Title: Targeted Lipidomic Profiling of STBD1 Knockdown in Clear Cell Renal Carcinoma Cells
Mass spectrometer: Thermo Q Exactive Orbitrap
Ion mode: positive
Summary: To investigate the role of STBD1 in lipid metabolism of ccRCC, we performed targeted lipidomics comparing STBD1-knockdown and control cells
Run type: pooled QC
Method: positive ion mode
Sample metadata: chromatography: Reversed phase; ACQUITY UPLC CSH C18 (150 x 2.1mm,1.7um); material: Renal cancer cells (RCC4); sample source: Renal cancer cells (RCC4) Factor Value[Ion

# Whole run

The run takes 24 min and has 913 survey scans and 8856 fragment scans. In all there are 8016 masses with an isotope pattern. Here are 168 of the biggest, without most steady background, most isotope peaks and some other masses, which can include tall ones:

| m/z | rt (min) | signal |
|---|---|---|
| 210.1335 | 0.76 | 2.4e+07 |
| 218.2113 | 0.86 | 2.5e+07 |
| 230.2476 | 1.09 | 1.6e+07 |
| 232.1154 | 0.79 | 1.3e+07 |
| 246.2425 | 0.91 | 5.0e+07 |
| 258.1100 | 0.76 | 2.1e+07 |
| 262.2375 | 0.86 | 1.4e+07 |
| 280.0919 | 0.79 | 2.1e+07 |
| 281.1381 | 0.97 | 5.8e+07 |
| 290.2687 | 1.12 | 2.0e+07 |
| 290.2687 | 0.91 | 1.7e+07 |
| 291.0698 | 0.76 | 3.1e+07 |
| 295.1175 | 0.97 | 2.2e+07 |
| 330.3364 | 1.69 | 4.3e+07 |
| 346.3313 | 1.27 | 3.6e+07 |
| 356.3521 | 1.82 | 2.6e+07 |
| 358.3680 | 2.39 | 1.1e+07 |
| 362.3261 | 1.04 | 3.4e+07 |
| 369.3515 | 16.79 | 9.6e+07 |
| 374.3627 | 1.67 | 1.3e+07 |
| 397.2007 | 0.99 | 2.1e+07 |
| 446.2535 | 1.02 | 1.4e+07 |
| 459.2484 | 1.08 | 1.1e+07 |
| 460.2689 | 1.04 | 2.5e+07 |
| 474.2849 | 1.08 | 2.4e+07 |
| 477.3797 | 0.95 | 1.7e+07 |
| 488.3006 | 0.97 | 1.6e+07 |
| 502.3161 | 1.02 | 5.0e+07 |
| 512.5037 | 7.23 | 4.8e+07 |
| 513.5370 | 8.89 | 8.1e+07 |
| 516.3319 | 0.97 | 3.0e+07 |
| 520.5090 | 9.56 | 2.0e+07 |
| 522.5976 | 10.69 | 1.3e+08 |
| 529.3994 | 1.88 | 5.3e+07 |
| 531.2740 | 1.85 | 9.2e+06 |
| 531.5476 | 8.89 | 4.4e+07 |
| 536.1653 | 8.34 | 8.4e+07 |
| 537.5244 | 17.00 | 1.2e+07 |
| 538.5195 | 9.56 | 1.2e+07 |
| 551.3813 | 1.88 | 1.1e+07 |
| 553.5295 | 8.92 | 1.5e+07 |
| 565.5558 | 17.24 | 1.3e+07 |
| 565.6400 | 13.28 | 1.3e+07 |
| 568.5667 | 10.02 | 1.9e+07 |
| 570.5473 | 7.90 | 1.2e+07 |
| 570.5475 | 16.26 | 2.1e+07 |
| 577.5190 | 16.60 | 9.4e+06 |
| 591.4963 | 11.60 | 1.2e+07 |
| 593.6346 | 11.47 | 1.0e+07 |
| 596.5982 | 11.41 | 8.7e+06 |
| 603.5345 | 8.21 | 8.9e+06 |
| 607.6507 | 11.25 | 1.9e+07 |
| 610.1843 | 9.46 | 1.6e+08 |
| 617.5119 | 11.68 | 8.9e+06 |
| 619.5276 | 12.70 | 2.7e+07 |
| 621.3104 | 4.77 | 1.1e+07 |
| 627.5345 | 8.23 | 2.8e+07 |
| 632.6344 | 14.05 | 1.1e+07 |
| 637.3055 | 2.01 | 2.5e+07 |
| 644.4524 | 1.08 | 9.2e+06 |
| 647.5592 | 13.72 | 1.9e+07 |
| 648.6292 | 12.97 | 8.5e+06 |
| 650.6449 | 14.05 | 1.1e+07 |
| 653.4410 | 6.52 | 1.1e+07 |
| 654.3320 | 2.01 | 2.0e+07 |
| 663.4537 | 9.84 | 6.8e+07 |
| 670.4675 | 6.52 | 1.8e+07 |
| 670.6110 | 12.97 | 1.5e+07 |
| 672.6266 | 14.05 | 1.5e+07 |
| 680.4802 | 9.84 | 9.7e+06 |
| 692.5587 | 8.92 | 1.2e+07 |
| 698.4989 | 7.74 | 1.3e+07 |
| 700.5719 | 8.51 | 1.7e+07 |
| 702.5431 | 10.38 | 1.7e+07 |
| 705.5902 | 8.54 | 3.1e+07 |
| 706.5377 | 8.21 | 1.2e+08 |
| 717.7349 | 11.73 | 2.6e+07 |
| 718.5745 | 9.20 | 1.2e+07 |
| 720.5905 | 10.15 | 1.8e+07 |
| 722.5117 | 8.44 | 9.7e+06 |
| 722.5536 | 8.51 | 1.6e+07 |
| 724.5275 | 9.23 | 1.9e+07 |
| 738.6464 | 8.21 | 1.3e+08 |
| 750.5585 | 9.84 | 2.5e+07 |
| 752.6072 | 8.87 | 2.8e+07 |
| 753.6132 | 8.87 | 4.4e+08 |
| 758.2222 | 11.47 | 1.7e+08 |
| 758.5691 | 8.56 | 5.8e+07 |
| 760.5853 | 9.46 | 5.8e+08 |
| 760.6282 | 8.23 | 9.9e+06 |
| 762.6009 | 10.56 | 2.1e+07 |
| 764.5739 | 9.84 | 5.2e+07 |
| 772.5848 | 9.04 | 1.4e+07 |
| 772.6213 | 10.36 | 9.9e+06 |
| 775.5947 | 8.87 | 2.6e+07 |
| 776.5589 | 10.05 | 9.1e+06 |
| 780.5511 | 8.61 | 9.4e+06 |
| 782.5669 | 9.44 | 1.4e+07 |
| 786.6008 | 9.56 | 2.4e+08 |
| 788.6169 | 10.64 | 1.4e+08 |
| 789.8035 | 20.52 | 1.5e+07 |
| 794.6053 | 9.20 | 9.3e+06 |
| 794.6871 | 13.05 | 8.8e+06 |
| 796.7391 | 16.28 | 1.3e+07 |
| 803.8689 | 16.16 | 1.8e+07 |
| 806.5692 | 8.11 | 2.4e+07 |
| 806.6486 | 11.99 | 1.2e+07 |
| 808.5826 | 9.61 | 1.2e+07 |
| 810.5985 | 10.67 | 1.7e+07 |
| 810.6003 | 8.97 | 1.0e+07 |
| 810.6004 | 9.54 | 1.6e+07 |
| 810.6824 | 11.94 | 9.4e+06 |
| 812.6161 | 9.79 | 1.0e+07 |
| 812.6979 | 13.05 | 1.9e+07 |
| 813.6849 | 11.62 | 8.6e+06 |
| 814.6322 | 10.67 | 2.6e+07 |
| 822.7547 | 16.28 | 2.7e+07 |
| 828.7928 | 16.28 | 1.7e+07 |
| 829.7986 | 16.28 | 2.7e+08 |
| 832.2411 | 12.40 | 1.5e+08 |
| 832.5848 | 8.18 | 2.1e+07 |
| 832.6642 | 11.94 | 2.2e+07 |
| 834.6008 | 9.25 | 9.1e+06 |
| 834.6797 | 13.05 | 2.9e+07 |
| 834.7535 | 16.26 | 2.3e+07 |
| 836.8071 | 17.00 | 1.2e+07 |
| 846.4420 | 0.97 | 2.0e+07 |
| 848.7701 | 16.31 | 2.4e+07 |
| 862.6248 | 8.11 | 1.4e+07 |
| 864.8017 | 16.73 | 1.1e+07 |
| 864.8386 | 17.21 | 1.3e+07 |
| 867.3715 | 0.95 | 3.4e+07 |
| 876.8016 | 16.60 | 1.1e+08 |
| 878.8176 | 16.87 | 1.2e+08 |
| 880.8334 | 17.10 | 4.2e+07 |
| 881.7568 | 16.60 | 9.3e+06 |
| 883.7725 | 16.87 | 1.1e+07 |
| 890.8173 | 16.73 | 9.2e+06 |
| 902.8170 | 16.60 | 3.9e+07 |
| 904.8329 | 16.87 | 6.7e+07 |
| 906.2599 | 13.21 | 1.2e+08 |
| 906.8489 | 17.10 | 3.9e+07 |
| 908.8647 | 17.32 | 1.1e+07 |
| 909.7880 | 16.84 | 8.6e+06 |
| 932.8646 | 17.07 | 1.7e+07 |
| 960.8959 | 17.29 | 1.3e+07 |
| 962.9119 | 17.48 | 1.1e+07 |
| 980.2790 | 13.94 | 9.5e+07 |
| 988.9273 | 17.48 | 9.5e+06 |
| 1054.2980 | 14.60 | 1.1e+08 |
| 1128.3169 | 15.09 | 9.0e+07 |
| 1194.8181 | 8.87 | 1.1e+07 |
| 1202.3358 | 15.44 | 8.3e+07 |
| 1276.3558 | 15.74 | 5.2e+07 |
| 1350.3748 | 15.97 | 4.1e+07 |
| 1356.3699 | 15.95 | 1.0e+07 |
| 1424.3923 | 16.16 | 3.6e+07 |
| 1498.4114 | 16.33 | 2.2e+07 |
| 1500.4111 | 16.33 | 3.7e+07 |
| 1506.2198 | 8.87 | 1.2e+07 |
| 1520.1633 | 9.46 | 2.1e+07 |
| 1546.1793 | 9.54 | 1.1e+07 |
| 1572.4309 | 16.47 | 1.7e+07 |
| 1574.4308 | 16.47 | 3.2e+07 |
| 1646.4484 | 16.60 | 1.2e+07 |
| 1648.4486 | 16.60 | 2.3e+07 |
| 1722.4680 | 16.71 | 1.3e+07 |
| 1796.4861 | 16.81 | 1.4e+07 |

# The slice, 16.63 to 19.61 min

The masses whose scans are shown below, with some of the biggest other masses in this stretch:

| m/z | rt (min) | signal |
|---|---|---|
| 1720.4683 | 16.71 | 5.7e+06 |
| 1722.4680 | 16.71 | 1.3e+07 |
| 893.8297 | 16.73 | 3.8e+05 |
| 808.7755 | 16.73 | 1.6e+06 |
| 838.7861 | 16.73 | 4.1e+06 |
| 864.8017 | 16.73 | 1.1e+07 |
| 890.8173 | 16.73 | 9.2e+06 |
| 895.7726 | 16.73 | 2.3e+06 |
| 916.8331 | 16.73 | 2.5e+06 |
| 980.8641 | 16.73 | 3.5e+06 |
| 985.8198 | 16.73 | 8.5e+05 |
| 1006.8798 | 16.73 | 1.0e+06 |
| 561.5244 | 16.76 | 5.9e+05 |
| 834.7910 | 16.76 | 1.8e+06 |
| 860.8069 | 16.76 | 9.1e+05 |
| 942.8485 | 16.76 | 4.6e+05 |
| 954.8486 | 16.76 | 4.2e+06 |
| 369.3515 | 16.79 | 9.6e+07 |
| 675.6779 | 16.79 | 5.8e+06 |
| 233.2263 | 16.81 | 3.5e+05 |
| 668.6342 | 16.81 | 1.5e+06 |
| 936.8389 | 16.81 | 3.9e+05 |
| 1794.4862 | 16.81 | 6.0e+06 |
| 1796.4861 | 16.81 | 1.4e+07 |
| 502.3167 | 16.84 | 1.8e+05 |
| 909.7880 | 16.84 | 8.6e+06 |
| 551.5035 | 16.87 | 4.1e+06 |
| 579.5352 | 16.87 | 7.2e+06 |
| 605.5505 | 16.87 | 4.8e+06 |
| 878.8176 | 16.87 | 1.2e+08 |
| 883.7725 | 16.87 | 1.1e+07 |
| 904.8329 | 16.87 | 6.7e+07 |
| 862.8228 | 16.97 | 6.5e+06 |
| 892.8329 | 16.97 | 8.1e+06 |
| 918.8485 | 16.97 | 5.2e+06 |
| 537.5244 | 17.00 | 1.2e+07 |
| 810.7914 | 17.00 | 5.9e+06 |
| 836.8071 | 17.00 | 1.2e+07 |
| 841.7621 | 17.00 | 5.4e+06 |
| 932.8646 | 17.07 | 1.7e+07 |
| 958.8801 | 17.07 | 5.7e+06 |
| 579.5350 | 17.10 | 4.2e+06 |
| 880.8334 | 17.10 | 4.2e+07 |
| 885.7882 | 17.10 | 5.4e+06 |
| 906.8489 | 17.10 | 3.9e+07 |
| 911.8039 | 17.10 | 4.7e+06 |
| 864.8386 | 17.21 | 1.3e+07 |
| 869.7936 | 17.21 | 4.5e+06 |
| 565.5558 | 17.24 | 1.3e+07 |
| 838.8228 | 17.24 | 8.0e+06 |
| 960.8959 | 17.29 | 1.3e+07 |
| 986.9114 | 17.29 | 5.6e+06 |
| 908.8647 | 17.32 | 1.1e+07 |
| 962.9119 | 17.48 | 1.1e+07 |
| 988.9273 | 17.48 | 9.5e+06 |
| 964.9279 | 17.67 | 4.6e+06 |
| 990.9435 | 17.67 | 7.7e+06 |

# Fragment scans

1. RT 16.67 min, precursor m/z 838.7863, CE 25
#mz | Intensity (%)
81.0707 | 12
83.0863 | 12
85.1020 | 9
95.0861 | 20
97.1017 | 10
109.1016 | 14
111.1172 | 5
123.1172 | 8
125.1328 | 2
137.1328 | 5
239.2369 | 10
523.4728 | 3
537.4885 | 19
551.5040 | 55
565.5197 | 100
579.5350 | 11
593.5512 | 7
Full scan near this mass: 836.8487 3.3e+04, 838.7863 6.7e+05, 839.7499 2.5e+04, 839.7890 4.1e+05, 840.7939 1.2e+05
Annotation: Lipid: TG 49:0 (C52H100O6, [M+NH4]+). Sum composition; the individual chains are not resolved.
Peak assignments: m/z 81.0707 C6H9+; m/z 83.0863 C6H11+; m/z 85.1020 C6H13+; m/z 95.0861 C7H11+; m/z 97.1017 C7H13+; m/z 109.1016 C8H13+; m/z 111.1172 C8H15+; m/z 123.1172 C9H15+; m/z 137.1328 C10H17+; m/z 537.4885 C34H65O4+; m/z 593.5512 C38H73O4+

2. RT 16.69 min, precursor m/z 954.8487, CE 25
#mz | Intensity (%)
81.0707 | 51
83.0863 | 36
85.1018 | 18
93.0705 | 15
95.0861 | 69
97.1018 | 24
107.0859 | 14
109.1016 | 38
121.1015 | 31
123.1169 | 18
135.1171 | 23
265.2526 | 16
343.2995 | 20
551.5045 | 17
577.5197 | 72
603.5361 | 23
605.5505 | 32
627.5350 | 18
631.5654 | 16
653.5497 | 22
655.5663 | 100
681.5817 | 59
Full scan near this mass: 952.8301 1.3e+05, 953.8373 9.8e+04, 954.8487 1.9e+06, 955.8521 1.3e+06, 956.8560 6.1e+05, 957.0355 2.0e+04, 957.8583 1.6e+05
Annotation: Level 3: TG 58:5 | C61H108O6 | [M+NH4]+.
Peak assignments: m/z 81.0707 C6H9+; m/z 83.0863 C6H11+; m/z 85.1018 C6H13+; m/z 93.0705 C7H9+; m/z 95.0861 C7H11+; m/z 97.1018 C7H13+; m/z 107.0859 C8H11+; m/z 109.1016 C8H13+; m/z 121.1015 C9H13+; m/z 123.1169 C9H15+; m/z 135.1171 C10H15+; m/z 551.5045 C35H67O4+; m/z 603.5361 C39H71O4+

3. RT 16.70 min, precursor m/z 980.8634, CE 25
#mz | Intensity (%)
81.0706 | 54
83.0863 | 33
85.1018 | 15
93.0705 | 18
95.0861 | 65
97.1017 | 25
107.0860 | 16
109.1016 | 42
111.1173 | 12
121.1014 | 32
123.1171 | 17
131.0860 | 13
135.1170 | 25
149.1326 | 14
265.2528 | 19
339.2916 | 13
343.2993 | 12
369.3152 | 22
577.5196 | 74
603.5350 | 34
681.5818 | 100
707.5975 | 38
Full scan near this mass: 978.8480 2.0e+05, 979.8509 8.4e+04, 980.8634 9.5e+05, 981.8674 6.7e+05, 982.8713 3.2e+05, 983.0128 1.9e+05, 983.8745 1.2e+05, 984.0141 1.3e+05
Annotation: [M+NH4]+ of TG 60:6, C63H110O6 (rule-based lipid annotation).
Peak assignments: m/z 81.0706 C6H9+; m/z 83.0863 C6H11+; m/z 85.1018 C6H13+; m/z 93.0705 C7H9+; m/z 95.0861 C7H11+; m/z 97.1017 C7H13+; m/z 107.0860 C8H11+; m/z 109.1016 C8H13+; m/z 111.1173 C8H15+; m/z 121.1014 C9H13+; m/z 123.1171 C9H15+; m/z 131.0860 C10H11+; m/z 135.1170 C10H15+; m/z 149.1326 C11H17+; m/z 339.2916 C21H39O3+

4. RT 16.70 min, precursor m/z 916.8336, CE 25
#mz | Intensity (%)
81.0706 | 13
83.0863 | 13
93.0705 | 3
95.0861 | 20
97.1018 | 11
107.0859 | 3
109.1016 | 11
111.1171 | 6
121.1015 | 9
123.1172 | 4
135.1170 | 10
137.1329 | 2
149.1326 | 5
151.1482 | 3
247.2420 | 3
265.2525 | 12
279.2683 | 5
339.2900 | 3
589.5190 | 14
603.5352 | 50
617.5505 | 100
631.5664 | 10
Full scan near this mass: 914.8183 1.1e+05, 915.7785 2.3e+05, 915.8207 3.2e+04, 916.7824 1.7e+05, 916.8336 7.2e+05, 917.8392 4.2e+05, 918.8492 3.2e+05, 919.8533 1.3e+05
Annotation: Lipid: TG 55:3 (C58H106O6, [M+NH4]+).
Peak assignments: m/z 81.0706 C6H9+; m/z 83.0863 C6H11+; m/z 95.0861 C7H11+; m/z 97.1018 C7H13+; m/z 109.1016 C8H13+; m/z 111.1171 C8H15+; m/z 121.1015 C9H13+; m/z 123.1172 C9H15+; m/z 135.1170 C10H15+; m/z 149.1326 C11H17+

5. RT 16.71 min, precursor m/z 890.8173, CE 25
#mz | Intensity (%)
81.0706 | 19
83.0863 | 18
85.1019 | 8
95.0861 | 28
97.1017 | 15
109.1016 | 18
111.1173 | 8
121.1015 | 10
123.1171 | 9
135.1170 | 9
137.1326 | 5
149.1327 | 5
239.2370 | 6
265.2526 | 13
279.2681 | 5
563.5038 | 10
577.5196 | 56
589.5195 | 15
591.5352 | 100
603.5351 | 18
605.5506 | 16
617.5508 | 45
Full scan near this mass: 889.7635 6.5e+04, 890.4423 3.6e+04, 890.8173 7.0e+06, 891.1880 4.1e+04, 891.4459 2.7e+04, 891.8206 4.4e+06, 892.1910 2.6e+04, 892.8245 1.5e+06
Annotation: triacylglycerol; TG 53:2; C56H104O6; [M+NH4]+.
Peak assignments: m/z 81.0706 C6H9+; m/z 83.0863 C6H11+; m/z 85.1019 C6H13+; m/z 95.0861 C7H11+; m/z 97.1017 C7H13+; m/z 109.1016 C8H13+; m/z 111.1173 C8H15+; m/z 121.1015 C9H13+; m/z 123.1171 C9H15+; m/z 135.1170 C10H15+; m/z 137.1326 C10H17+; m/z 149.1327 C11H17+; m/z 239.2370 C16H31O+

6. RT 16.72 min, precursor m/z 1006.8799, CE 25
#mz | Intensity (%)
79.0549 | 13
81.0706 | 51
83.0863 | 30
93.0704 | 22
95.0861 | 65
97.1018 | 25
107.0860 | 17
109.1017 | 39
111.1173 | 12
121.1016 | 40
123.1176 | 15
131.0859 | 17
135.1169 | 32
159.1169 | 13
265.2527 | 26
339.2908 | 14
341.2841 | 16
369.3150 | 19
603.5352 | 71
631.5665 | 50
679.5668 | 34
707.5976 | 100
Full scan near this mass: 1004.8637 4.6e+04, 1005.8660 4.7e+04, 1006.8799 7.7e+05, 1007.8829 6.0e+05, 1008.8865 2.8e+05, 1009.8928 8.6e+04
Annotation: [M+NH4]+ of TG 62:7, C65H112O6 (rule-based lipid annotation).
Peak assignments: m/z 79.0549 C6H7+; m/z 81.0706 C6H9+; m/z 83.0863 C6H11+; m/z 93.0704 C7H9+; m/z 95.0861 C7H11+; m/z 97.1018 C7H13+; m/z 107.0860 C8H11+; m/z 109.1017 C8H13+; m/z 111.1173 C8H15+; m/z 121.1016 C9H13+; m/z 123.1176 C9H15+; m/z 131.0859 C10H11+; m/z 135.1169 C10H15+; m/z 159.1169 C12H15+; m/z 339.2908 C21H39O3+; m/z 679.5668 C45H75O4+

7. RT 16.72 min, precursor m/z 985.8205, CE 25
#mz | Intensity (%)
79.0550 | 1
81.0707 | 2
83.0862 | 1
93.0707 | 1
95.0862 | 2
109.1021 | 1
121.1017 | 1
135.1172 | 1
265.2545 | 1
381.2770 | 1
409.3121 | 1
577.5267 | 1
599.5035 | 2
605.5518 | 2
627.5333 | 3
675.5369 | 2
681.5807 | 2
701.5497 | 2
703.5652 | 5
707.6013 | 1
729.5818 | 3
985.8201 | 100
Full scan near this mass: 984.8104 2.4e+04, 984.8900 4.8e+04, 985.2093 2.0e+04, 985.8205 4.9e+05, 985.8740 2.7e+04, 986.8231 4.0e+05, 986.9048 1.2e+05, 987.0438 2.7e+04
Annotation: Elutes with scan 3, and together they fit one molecule, C63H110O6, as [M+NH4]+ there and [M+Na]+ here. The ion is then C63H110NaO6+.
Peak assignments: m/z 79.0550 C6H7+; m/z 81.0707 C6H9+; m/z 83.0862 C6H11+; m/z 93.0707 C7H9+; m/z 95.0862 C7H11+; m/z 109.1021 C8H13+; m/z 121.1017 C9H13+; m/z 135.1172 C10H15+; m/z 265.2545 C18H33O+; m/z 381.2770 C24H38NaO2+; m/z 409.3121 C28H41O2+; m/z 599.5035 C37H68NaO4+; m/z 627.5333 C39H72NaO4+; m/z 681.5807 C43H78NaO4+; m/z 701.5497 C45H74NaO4+; m/z 703.5652 C45H76NaO4+; m/z 707.6013 C47H79O4+; m/z 729.5818 C47H78NaO4+; m/z 985.8201 C63H110NaO6+ precursor

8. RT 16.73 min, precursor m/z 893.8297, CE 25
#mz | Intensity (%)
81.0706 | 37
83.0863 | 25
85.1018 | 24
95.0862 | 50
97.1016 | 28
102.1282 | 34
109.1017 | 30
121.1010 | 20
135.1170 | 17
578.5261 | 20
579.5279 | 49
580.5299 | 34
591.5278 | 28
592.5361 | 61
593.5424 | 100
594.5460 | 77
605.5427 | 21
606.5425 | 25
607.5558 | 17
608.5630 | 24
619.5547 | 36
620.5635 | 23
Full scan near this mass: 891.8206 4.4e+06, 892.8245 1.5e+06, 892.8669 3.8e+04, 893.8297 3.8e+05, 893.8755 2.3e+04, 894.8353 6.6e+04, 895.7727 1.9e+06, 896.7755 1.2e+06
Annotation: Ion formula C55H109N2O6+; adduct and structure open. This ion alone may not settle the call. (p = 0.95).
Peak assignments: m/z 81.0706 C6H9+; m/z 83.0863 C6H11+; m/z 85.1018 C6H13+; m/z 95.0862 C7H11+; m/z 97.1016 C7H13+; m/z 102.1282 C6H16N+; m/z 109.1017 C8H13+; m/z 121.1010 C9H13+; m/z 135.1170 C10H15+; m/z 608.5630 C38H74NO4+; m/z 619.5547 C39H73NO4+•; m/z 620.5635 C39H74NO4+

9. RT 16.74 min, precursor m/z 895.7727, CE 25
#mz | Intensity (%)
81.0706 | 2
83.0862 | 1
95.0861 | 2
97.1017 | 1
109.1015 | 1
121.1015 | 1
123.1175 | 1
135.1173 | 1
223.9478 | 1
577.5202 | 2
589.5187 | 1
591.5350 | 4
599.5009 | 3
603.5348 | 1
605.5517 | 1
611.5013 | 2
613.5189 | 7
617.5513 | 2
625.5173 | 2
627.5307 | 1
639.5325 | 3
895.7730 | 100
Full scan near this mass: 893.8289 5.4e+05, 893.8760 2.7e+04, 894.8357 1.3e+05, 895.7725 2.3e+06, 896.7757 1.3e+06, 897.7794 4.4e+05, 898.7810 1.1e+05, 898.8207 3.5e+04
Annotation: Comes out with scan 5, and the two masses fit one molecule, C56H104O6, as [M+NH4]+ there and [M+Na]+ here. So this ion is probably C56H104NaO6+.
Peak assignments: m/z 81.0706 C6H9+; m/z 83.0862 C6H11+; m/z 95.0861 C7H11+; m/z 97.1017 C7H13+; m/z 109.1015 C8H13+; m/z 121.1015 C9H13+; m/z 123.1175 C9H15+; m/z 135.1173 C10H15+; m/z 589.5187 C36H70NaO4+; m/z 591.5350 C36H72NaO4+; m/z 603.5348 C37H72NaO4+; m/z 613.5189 C38H70NaO4+; m/z 625.5173 C39H70NaO4+; m/z 895.7730 C56H104NaO6+ precursor

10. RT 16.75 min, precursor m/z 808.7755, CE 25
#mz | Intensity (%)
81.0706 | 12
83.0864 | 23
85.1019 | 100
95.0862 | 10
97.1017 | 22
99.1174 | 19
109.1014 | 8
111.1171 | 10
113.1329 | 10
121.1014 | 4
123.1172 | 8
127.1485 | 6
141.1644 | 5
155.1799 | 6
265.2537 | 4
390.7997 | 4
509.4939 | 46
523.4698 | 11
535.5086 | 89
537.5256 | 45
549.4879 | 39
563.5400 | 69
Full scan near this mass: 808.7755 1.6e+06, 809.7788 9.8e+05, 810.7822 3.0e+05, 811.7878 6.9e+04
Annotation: Best ion formula, uncertain: C51H102NO5+.
Peak assignments: m/z 81.0706 C6H9+; m/z 83.0864 C6H11+; m/z 85.1019 C6H13+; m/z 95.0862 C7H11+; m/z 97.1017 C7H13+; m/z 99.1174 C7H15+; m/z 109.1014 C8H13+; m/z 111.1171 C8H15+; m/z 113.1329 C8H17+; m/z 121.1014 C9H13+; m/z 123.1172 C9H15+; m/z 127.1485 C9H19+; m/z 141.1644 C10H21+; m/z 155.1799 C11H23+; m/z 509.4939 C33H65O3+; m/z 537.5256 C35H69O3+

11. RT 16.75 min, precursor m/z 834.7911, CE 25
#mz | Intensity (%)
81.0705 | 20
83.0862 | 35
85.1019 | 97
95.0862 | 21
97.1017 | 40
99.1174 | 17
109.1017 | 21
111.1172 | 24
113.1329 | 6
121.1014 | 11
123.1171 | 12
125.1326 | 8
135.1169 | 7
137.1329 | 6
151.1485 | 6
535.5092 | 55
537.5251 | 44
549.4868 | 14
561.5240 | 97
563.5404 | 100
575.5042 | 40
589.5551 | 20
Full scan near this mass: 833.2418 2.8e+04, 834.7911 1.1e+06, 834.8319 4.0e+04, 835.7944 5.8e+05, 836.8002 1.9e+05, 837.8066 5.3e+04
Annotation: Likely formula C53H100O5 ([M+NH4]+, ion C53H104NO5+). (p = 0.99). Likely class: Glycerolipids.
Peak assignments: m/z 81.0705 C6H9+; m/z 83.0862 C6H11+; m/z 85.1019 C6H13+; m/z 95.0862 C7H11+; m/z 97.1017 C7H13+; m/z 99.1174 C7H15+; m/z 109.1017 C8H13+; m/z 111.1172 C8H15+; m/z 113.1329 C8H17+; m/z 121.1014 C9H13+; m/z 123.1171 C9H15+; m/z 125.1326 C9H17+; m/z 135.1169 C10H15+; m/z 137.1329 C10H17+; m/z 151.1485 C11H19+; m/z 535.5092 C35H67O3+; m/z 537.5251 C35H69O3+; m/z 563.5404 C37H71O3+

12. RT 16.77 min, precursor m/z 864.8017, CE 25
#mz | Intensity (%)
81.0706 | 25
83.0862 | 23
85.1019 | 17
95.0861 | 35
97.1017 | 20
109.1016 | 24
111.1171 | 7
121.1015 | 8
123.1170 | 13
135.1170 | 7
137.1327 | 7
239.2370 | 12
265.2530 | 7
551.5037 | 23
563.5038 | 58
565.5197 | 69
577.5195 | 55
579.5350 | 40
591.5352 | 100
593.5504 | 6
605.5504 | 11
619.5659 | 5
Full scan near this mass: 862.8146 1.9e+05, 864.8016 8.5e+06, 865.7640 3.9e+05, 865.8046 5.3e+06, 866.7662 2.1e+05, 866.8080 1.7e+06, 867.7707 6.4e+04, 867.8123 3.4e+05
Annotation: Level 3: TG 51:1 | C54H102O6 | [M+NH4]+.
Peak assignments: m/z 81.0706 C6H9+; m/z 83.0862 C6H11+; m/z 85.1019 C6H13+; m/z 95.0861 C7H11+; m/z 97.1017 C7H13+; m/z 109.1016 C8H13+; m/z 111.1171 C8H15+; m/z 121.1015 C9H13+; m/z 123.1170 C9H15+; m/z 135.1170 C10H15+; m/z 137.1327 C10H17+; m/z 265.2530 C18H33O+; m/z 565.5197 C36H69O4+

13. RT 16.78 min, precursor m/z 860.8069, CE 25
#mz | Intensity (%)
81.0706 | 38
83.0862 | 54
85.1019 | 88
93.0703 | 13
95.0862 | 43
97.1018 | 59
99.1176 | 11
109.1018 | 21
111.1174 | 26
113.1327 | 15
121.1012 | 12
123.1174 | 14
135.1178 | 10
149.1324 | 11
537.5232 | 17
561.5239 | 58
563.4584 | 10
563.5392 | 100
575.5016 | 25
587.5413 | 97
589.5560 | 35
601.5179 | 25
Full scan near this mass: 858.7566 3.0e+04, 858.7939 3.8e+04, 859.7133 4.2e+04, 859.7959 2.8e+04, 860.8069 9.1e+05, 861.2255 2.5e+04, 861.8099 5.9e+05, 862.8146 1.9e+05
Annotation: Ion formula C55H106NO5+; adduct and structure open. (p = 0.97). Likely class: Glycerolipids.
Peak assignments: m/z 81.0706 C6H9+; m/z 83.0862 C6H11+; m/z 85.1019 C6H13+; m/z 93.0703 C7H9+; m/z 95.0862 C7H11+; m/z 97.1018 C7H13+; m/z 99.1176 C7H15+; m/z 109.1018 C8H13+; m/z 111.1174 C8H15+; m/z 113.1327 C8H17+; m/z 121.1012 C9H13+; m/z 123.1174 C9H15+; m/z 135.1178 C10H15+; m/z 149.1324 C11H17+; m/z 587.5413 C39H71O3+

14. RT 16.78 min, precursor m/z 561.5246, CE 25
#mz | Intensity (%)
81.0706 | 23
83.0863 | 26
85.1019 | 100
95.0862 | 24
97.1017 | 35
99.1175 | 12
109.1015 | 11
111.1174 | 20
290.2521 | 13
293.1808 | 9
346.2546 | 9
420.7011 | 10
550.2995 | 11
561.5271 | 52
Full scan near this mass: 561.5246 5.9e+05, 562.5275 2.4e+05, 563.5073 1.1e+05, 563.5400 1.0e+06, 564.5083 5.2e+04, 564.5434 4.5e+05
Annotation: Best ion formula, uncertain: C37H69O3+. (p = 0.50).
Peak assignments: m/z 81.0706 C6H9+; m/z 83.0863 C6H11+; m/z 85.1019 C6H13+; m/z 95.0862 C7H11+; m/z 97.1017 C7H13+; m/z 99.1175 C7H15+; m/z 109.1015 C8H13+; m/z 111.1174 C8H15+; m/z 561.5271 C37H69O3+ precursor

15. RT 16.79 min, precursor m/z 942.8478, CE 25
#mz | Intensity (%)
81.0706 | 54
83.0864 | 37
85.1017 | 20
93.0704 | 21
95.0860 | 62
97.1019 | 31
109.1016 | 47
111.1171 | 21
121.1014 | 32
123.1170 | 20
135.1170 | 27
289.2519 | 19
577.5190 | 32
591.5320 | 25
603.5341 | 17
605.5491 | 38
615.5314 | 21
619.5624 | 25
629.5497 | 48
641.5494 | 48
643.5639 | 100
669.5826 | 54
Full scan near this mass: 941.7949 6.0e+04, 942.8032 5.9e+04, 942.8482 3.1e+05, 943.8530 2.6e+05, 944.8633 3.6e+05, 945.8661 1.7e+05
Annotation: Lipid: TG 57:4 (C60H108O6, [M+NH4]+). Sum composition; the individual chains are not resolved.
Peak assignments: m/z 81.0706 C6H9+; m/z 83.0864 C6H11+; m/z 85.1017 C6H13+; m/z 93.0704 C7H9+; m/z 95.0860 C7H11+; m/z 97.1019 C7H13+; m/z 109.1016 C8H13+; m/z 111.1171 C8H15+; m/z 121.1014 C9H13+; m/z 123.1170 C9H15+; m/z 135.1170 C10H15+; m/z 669.5826 C44H77O4+

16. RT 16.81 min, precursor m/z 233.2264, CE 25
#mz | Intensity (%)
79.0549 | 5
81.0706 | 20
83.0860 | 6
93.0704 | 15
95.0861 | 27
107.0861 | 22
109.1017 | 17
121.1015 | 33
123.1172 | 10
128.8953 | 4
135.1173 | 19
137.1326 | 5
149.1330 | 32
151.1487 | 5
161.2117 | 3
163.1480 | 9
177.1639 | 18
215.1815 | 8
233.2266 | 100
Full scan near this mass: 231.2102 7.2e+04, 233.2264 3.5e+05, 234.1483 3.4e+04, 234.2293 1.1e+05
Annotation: Ion formula C17H29+; adduct and structure open. (p = 1.00).
Peak assignments: m/z 79.0549 C6H7+ loss of C11H22; m/z 81.0706 C6H9+ loss of C11H20; m/z 83.0860 C6H11+ loss of C11H18; m/z 93.0704 C7H9+ loss of C10H20; m/z 95.0861 C7H11+ loss of C10H18; m/z 107.0861 C8H11+ loss of C9H18; m/z 109.1017 C8H13+ loss of C9H16; m/z 121.1015 C9H13+ loss of C8H16; m/z 123.1172 C9H15+ loss of C8H14; m/z 135.1173 C10H15+ loss of C7H14; m/z 137.1326 C10H17+ loss of C7H12; m/z 149.1330 C11H17+ loss of C6H12; m/z 151.1487 C11H19+ loss of C6H10; m/z 163.1480 C12H19+ loss of C5H10; m/z 177.1639 C13H21+ loss of C4H8; m/z 233.2266 C17H29+ precursor

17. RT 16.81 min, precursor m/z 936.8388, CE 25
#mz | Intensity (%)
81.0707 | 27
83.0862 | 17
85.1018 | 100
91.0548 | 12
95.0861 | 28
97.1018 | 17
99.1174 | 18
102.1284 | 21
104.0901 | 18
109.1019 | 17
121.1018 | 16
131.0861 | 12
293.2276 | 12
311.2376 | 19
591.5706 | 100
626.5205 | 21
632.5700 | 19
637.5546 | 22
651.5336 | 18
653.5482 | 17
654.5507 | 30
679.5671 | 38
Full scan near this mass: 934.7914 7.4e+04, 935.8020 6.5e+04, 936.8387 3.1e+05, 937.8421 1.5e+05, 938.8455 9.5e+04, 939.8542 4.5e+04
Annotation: Ion formula C61H110NO5+; adduct and structure open. (p = 0.93). Likely class: Glycerolipids.
Peak assignments: m/z 81.0707 C6H9+; m/z 83.0862 C6H11+; m/z 85.1018 C6H13+; m/z 91.0548 C7H7+; m/z 95.0861 C7H11+; m/z 97.1018 C7H13+; m/z 99.1174 C7H15+; m/z 109.1019 C8H13+; m/z 121.1018 C9H13+; m/z 131.0861 C10H11+; m/z 293.2276 C22H29+; m/z 311.2376 C22H31O+; m/z 654.5507 C42H72NO4+; m/z 679.5671 C45H75O4+

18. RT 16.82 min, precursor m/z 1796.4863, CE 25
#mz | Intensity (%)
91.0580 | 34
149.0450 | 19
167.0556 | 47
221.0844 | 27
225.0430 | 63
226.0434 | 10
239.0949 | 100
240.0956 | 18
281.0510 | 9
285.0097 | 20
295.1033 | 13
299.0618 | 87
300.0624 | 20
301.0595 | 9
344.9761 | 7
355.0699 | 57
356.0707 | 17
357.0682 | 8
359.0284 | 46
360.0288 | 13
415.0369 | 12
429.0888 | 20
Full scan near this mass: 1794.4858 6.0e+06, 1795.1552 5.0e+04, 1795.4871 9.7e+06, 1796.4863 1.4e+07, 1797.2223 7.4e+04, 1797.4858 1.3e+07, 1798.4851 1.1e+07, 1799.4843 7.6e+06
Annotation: Likely siloxane background ion. (p = 0.95)

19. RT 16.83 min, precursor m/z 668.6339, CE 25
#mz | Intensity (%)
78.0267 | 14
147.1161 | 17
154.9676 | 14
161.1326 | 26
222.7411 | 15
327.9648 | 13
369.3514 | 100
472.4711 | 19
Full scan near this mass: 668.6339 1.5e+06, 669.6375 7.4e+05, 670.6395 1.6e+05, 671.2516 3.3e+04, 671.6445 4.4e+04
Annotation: CE 18:1, C45H78O2, [M+NH4]+; cholesteryl ester by its class-specific fragments.
Peak assignments: m/z 161.1326 C12H17+

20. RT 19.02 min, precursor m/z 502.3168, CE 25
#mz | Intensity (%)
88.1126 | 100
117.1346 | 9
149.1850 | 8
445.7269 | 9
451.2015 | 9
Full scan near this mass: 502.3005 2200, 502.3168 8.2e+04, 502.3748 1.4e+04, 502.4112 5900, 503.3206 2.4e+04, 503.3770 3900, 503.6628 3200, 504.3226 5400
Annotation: Low-mass fragments fit 88.1126 C5H14N+. Ranked ion formulas (unconfirmed): C29H44NO6+ 0.43. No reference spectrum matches.

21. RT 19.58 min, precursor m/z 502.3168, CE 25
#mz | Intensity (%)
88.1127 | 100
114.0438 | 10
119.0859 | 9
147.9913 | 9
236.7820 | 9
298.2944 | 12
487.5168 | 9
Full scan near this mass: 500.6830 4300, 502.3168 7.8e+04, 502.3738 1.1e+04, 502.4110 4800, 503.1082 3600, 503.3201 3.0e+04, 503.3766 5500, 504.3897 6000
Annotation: Low-mass fragments fit 119.0859 C9H11+, 88.1127 C5H14N+. Formula: undetermined. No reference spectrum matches.

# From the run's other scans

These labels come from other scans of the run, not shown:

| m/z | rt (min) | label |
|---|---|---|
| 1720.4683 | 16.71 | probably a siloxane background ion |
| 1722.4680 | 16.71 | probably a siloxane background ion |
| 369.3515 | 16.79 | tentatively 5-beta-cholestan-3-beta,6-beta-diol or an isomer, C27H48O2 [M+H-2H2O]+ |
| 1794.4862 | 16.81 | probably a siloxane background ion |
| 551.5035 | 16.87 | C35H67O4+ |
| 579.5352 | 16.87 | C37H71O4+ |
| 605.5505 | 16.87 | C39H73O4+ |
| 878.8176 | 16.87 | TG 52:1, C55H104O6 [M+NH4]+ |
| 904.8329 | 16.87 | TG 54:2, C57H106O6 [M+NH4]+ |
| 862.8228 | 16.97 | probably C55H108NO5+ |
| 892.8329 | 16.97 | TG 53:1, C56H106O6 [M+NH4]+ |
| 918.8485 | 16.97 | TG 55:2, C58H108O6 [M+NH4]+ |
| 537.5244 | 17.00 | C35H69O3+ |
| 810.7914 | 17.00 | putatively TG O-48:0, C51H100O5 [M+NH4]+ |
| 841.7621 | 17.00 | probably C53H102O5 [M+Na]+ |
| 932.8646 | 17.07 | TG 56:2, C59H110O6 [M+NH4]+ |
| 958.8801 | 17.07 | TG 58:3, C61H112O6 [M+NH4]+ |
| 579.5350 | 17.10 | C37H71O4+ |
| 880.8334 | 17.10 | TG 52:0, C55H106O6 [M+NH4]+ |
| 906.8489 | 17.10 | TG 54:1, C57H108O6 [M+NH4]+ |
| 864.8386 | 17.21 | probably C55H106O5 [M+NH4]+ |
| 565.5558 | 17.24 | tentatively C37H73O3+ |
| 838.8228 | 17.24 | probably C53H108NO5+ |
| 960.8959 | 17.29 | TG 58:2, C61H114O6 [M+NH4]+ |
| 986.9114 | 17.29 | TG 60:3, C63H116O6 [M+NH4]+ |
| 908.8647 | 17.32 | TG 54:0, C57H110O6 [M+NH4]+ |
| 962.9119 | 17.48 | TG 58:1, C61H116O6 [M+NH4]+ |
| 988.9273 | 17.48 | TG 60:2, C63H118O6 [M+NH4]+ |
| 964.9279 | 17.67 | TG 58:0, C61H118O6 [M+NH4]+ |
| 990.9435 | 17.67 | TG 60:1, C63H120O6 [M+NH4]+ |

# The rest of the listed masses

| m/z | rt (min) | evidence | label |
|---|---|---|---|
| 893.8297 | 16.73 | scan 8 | probably C55H109N2O6+ |
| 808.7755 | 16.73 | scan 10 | tentatively C51H102NO5+ |
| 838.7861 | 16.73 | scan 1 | TG 49:0, C52H100O6 [M+NH4]+ |
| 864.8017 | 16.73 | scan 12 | TG 51:1, C54H102O6 [M+NH4]+ |
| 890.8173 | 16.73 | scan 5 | TG 53:2, C56H104O6 [M+NH4]+ |
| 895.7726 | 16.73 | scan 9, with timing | probably [M+Na]+ of the molecule that gives 890.8173 (TG 53:2) |
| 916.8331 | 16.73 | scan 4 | TG 55:3, C58H106O6 [M+NH4]+ |
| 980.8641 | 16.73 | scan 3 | TG 60:6, C63H110O6 [M+NH4]+ |
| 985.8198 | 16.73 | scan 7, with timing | probably [M+Na]+ of the molecule that gives 980.8641 (TG 60:6) |
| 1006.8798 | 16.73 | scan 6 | TG 62:7, C65H112O6 [M+NH4]+ |
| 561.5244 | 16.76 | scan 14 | tentatively C37H69O3+ |
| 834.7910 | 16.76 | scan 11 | probably C53H100O5 [M+NH4]+ |
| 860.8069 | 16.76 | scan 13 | C55H106NO5+ |
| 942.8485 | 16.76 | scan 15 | TG 57:4, C60H108O6 [M+NH4]+ |
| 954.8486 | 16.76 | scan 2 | TG 58:5, C61H108O6 [M+NH4]+ |
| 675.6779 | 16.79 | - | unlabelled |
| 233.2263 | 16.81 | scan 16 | C17H29+ |
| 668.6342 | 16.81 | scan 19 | CE 18:1, C45H78O2 [M+NH4]+ |
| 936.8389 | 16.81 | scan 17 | C61H110NO5+ |
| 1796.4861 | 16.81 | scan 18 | probably a siloxane background ion |
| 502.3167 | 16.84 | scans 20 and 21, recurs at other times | unlabelled (perhaps background, or a peak's tail) |
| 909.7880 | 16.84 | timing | probably [M+Na]+ of the molecule that gives 904.8329 (TG 54:2) |
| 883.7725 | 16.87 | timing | probably [M+Na]+ of the molecule that gives 878.8176 (TG 52:1) |
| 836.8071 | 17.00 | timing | probably [M+NH4]+ of the molecule that gives 841.7621 (C53H102O5) |
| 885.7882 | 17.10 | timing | probably [M+Na]+ of the molecule that gives 880.8334 (TG 52:0) |
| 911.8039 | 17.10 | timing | probably [M+Na]+ of the molecule that gives 906.8489 (TG 54:1) |
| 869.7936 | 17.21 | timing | probably [M+Na]+ of the molecule that gives 864.8386 (C55H106O5) |

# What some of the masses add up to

- At 16.73 min, 2 masses probably come from one molecule, TG 53:2 (C56H104O6): 890.8173 [M+NH4]+ and 895.7726 [M+Na]+.
- At 16.73 min, 2 masses probably come from one molecule, TG 60:6 (C63H110O6): 980.8641 [M+NH4]+ and 985.8198 [M+Na]+.
- At 16.87 min, 2 masses probably come from one molecule, TG 52:1 (C55H104O6): 878.8176 [M+NH4]+ and 883.7725 [M+Na]+.
- At 16.87 min, 2 masses probably come from one molecule, TG 54:2 (C57H106O6): 904.8329 [M+NH4]+ and 909.7880 [M+Na]+.
- At 17.00 min, 2 masses probably come from one molecule, C53H102O5: 841.7621 [M+Na]+ and 836.8071 [M+NH4]+.
- At 17.10 min, 2 masses probably come from one molecule, TG 52:0 (C55H106O6): 880.8334 [M+NH4]+ and 885.7882 [M+Na]+.
- At 17.10 min, 2 masses probably come from one molecule, TG 54:1 (C57H108O6): 906.8489 [M+NH4]+ and 911.8039 [M+Na]+.
- At 17.21 min, 2 masses probably come from one molecule, C55H106O5: 864.8386 [M+NH4]+ and 869.7936 [M+Na]+.